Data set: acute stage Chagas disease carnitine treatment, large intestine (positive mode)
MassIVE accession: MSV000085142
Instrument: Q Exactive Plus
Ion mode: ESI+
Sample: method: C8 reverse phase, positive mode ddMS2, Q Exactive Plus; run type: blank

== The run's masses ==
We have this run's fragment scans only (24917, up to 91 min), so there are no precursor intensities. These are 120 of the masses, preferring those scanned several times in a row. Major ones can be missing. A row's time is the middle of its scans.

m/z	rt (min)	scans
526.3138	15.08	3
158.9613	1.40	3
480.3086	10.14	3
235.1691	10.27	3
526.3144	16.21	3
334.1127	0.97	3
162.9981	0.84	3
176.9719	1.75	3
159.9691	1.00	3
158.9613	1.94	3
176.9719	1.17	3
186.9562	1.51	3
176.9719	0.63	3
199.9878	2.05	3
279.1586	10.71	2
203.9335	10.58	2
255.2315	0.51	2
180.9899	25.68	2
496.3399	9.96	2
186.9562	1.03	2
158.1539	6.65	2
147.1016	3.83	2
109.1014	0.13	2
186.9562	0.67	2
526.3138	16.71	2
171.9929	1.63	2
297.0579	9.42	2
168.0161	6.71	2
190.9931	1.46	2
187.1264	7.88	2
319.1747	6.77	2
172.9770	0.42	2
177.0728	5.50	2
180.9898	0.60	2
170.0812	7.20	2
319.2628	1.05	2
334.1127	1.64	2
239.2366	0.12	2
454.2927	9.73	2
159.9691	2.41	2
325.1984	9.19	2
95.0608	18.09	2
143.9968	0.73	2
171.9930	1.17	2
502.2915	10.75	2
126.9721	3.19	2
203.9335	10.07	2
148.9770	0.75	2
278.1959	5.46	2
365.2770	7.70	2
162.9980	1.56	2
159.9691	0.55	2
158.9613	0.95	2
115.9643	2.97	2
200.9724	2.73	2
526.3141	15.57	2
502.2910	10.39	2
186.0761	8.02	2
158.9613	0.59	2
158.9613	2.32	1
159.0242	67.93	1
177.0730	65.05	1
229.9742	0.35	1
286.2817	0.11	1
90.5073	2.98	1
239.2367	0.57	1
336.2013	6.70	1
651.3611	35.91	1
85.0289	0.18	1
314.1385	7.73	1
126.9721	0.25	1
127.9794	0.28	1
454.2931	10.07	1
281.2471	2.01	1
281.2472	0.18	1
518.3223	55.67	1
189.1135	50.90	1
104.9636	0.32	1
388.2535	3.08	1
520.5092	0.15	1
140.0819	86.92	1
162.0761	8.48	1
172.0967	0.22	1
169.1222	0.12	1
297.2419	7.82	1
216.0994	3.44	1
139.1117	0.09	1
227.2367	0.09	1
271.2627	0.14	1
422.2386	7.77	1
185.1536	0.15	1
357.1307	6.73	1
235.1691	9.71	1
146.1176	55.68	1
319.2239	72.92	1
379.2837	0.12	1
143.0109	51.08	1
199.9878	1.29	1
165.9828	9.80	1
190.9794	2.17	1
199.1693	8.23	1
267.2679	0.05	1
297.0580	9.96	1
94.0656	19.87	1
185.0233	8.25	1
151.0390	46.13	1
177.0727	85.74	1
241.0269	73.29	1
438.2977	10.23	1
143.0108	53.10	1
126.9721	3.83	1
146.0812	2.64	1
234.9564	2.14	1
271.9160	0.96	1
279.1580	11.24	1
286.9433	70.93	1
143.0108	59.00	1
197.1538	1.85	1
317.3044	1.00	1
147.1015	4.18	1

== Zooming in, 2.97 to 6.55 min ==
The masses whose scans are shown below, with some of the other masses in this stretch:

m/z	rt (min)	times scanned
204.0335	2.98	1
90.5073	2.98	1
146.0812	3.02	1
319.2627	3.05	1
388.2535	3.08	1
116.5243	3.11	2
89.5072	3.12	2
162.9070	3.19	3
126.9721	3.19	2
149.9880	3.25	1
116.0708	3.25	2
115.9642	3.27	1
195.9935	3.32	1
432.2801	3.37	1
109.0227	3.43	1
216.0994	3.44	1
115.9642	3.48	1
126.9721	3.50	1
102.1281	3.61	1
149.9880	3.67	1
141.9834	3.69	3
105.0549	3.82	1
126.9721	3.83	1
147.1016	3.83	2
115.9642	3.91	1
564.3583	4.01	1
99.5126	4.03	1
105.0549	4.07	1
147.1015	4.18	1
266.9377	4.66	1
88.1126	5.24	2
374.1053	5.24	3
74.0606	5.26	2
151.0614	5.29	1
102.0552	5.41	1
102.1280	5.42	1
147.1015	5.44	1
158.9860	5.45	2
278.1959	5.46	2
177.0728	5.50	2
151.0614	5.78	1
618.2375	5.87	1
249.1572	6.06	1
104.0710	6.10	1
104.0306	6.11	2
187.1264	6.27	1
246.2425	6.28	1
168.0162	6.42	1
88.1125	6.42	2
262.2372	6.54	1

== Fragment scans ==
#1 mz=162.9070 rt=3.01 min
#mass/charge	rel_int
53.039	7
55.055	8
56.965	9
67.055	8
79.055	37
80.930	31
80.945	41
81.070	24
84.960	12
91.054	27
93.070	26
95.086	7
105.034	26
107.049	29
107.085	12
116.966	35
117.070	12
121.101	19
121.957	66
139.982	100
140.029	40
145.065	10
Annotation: Formula: undetermined. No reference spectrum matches.

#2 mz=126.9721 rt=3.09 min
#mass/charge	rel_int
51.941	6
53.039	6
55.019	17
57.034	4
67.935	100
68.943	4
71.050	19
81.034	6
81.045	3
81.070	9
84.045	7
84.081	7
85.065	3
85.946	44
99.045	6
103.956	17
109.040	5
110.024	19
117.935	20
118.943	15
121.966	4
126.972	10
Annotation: Likely chromium adduct ion: CrC2H5NO2+.

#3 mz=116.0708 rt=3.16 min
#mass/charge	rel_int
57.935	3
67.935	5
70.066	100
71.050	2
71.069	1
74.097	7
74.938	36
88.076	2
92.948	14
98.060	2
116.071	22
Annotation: [M+H]+ of C5H9NO2; probably Proline, O=C(O)C1CCCN1 or a near isomer. Class: Carboxylic acids and derivatives.
Assigned peaks:
  70.066 = C4H8N+
  116.071 = precursor
Candidates for C5H9NO2 [M+H]+, with the chance of each:
  0.39 Proline, O=C(O)C1CCCN1
  0.03 2-(prop-1-enylamino)acetic acid, CC=CNCC(=O)O
  0.58 other

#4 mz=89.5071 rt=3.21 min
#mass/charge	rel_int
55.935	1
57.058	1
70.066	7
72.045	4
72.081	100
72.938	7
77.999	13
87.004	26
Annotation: Formula: undetermined. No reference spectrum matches.

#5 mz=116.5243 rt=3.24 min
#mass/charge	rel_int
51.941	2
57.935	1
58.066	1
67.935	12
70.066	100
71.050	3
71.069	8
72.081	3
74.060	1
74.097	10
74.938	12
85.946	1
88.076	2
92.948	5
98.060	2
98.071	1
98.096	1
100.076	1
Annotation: Formula: undetermined. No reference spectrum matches.

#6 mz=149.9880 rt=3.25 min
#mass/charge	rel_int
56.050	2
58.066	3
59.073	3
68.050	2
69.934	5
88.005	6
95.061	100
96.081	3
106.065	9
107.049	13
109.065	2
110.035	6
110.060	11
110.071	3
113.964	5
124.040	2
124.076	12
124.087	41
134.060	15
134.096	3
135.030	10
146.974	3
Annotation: Formula: undetermined. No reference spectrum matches.

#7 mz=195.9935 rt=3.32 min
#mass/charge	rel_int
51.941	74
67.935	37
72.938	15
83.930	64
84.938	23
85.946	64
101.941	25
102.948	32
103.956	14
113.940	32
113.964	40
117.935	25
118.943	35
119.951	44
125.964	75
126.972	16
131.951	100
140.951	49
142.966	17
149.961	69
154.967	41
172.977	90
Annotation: Reads as inorganic or metal-containing ion.

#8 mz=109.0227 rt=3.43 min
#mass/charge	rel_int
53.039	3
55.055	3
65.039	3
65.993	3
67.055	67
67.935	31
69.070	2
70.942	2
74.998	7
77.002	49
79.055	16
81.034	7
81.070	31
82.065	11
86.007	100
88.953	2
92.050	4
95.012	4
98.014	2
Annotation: Formula: undetermined. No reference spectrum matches.

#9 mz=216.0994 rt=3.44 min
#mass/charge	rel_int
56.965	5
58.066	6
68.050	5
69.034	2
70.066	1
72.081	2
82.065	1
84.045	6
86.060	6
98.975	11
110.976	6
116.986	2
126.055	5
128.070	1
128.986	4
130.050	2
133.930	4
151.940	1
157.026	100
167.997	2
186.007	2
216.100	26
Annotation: Tentative composition C11H15NNaO2+.
Assigned peaks:
  58.066 = C3H8N+
  68.050 = C4H6N+
  84.045 = C4H6NO+
  86.060 = C4H8NO+
  126.055 = C6H8NO2+
  157.026 = C8H6NaO2+
  216.100 = precursor

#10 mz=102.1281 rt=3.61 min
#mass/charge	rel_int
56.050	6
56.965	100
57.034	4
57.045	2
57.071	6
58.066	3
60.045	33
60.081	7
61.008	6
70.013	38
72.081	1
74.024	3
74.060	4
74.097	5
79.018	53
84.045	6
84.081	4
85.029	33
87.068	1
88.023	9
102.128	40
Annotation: Tentative composition C6H16N+. This spectrum alone may not be enough to confirm it. Much of the strong signal is not assigned to this ion.

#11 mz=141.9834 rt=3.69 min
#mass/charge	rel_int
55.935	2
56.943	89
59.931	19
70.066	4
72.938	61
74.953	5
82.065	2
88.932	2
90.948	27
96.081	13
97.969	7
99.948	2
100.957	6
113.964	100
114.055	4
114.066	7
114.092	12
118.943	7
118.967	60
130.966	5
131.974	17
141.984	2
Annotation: Reads as inorganic or metal-containing ion.

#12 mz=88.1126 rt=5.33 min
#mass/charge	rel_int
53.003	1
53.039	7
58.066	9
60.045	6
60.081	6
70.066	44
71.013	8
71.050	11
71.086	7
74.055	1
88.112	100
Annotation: Ion C5H14N+, likely [M+H]+ of C5H13N; structure open.

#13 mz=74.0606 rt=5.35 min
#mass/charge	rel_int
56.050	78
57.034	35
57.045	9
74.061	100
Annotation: Tentative composition C3H8NO+.
Assigned peaks:
  56.050 = C3H6N+
  57.034 = C3H5O+
  74.061 = precursor
Candidates for C3H7NO [M+H]+, with the chance of each:
  0.15 2-aminoprop-2-en-1-ol, C=C(N)CO
  0.11 N-Methylacetamide, CNC(C)=O
  0.09 Propanamide, CCC(N)=O
  0.08 3-aminoprop-2-en-1-ol, NC=CCO
  0.07 Aminoacetone, CC(=O)CN
  0.50 other

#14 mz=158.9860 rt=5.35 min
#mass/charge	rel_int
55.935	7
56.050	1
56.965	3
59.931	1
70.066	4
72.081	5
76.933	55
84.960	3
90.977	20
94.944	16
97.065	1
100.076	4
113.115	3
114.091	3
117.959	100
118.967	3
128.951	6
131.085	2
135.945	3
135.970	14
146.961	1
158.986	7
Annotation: Reads as inorganic or metal-containing ion.

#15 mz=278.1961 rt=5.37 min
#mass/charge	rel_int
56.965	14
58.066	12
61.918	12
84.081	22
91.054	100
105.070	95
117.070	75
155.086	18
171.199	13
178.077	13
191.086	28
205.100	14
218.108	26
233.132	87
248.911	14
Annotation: Fragments with one fitting formula: 84.081 C5H10N+. Commonly read as 84.081 (lysine or pipecolate immonium), though other structures fit. Formula: undetermined. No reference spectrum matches.

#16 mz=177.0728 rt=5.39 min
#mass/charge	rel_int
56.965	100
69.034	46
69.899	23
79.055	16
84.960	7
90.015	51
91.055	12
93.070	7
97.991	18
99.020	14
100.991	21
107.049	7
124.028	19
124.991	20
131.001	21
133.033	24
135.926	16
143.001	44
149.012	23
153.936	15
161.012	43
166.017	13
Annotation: Fragments with one fitting formula: 93.070 C7H9+, 91.055 C7H7+, 79.055 C6H7+. Formula: undetermined. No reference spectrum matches.

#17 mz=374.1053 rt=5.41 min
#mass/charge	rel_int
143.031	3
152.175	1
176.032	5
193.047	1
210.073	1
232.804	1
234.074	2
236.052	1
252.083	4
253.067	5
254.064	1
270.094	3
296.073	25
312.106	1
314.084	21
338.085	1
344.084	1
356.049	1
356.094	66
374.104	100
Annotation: Ion C13H21NNaO10+, likely [M+Na]+ of C13H21NO10; structure open.

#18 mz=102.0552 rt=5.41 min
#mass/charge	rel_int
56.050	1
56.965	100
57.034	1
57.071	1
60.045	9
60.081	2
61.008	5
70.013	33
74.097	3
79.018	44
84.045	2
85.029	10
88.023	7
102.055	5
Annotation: Tentative composition C4H8NO2+. Much of the strong signal is not assigned to this ion.

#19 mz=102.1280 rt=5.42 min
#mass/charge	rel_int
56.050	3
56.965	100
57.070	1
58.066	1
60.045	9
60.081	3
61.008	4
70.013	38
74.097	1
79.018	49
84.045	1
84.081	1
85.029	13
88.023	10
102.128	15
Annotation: Tentative composition C6H16N+. This spectrum alone may not be enough to confirm it. Much of the strong signal is not assigned to this ion.

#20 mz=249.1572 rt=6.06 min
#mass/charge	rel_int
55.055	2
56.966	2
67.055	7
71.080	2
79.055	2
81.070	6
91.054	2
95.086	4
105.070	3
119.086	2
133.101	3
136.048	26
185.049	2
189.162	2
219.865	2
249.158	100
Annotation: Fragments with one fitting formula: 95.086 C7H11+, 81.070 C6H9+, 79.055 C6H7+, 67.055 C5H7+. Formula: undetermined. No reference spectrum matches.

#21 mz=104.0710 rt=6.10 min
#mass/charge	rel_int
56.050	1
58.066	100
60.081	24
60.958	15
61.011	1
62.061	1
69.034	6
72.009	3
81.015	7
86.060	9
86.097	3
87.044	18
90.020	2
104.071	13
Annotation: Ion C4H10NO2+, likely [M+H]+ of C4H9NO2; structure open.
Assigned peaks:
  58.066 = C3H8N+
  60.081 = C3H10N+
  69.034 = C4H5O+
  86.060 = C4H8NO+
  87.044 = C4H7O2+
  104.071 = precursor
Candidates for C4H9NO2 [M+H]+, with the chance of each:
  0.13 2-aminobutyric acid, CCC(N)C(=O)O
  0.04 Dimethylglycine, CN(C)CC(=O)O
  0.04 N-Ethylglycine, CCNCC(=O)O
  0.79 other

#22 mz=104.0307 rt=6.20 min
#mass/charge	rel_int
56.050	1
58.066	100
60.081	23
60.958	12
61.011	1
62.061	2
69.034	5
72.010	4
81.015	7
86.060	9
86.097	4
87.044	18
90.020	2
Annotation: Formula: undetermined. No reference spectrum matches.

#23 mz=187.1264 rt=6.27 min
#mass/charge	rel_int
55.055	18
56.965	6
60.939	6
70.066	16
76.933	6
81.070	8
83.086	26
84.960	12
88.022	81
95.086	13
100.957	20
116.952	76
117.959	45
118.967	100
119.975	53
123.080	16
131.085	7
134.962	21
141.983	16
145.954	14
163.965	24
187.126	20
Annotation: Tentative composition C9H19N2S+. Much of the strong signal is not assigned to this ion.

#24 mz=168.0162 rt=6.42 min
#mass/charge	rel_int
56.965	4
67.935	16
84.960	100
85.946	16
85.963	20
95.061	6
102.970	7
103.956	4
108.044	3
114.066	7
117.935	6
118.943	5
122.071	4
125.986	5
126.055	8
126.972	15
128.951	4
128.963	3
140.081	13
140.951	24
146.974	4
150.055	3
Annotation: Reads as inorganic or metal-containing ion.

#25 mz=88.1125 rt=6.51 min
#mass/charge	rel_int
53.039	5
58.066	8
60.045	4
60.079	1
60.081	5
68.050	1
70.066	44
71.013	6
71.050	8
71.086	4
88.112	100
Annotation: Tentative composition C5H14N+.

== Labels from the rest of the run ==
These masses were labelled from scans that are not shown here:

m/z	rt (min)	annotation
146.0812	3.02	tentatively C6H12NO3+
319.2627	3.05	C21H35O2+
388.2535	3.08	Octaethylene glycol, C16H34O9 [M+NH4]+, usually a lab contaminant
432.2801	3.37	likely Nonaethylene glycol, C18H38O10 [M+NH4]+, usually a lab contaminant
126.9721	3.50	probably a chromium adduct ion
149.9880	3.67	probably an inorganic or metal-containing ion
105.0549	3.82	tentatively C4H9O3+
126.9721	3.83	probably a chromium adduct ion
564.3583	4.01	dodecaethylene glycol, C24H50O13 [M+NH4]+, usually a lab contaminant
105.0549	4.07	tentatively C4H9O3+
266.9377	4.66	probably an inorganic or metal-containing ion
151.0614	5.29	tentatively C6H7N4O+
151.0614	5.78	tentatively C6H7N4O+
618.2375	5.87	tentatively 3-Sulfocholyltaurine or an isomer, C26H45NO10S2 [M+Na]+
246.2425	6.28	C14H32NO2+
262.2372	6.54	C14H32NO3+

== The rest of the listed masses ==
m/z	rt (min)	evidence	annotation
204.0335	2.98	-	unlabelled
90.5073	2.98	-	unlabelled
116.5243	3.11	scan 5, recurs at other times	unlabelled (perhaps background, or a peak's tail)
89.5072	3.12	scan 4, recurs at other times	unlabelled (perhaps background, or a peak's tail)
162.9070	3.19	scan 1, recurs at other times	unlabelled (perhaps background, or a peak's tail)
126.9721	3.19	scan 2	probably a chromium adduct ion
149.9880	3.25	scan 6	unlabelled
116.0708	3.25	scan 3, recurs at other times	likely Proline or an isomer, C5H9NO2 [M+H]+ (perhaps background, or a peak's tail)
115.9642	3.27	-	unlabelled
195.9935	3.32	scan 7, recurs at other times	probably an inorganic or metal-containing ion (perhaps background, or a peak's tail)
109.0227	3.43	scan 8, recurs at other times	unlabelled (perhaps background, or a peak's tail)
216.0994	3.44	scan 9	tentatively C11H15NNaO2+
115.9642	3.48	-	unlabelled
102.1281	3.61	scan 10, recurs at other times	tentatively C6H16N+ (the spectrum may be mixed) (perhaps background, or a peak's tail)
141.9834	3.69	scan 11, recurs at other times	probably an inorganic or metal-containing ion (perhaps background, or a peak's tail)
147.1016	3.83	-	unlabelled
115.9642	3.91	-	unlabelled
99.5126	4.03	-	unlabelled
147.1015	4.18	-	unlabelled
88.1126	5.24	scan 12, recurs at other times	probably C5H13N [M+H]+ (perhaps background, or a peak's tail)
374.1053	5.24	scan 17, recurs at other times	probably C13H21NO10 [M+Na]+ (perhaps background, or a peak's tail)
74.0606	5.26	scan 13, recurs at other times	tentatively C3H8NO+ (perhaps background, or a peak's tail)
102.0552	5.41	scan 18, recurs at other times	tentatively C4H8NO2+ (the spectrum may be mixed) (perhaps background, or a peak's tail)
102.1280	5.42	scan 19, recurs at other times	tentatively C6H16N+ (the spectrum may be mixed) (perhaps background, or a peak's tail)
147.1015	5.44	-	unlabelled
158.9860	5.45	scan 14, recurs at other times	probably an inorganic or metal-containing ion (perhaps background, or a peak's tail)
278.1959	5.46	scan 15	unlabelled
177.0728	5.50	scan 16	unlabelled
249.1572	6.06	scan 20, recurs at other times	unlabelled (perhaps background, or a peak's tail)
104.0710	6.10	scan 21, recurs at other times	probably C4H9NO2 [M+H]+ (perhaps background, or a peak's tail)
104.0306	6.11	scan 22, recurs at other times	unlabelled (perhaps background, or a peak's tail)
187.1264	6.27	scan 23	tentatively C9H19N2S+ (the spectrum may be mixed)
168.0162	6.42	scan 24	probably an inorganic or metal-containing ion
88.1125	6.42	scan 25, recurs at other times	tentatively C5H14N+ (perhaps background, or a peak's tail)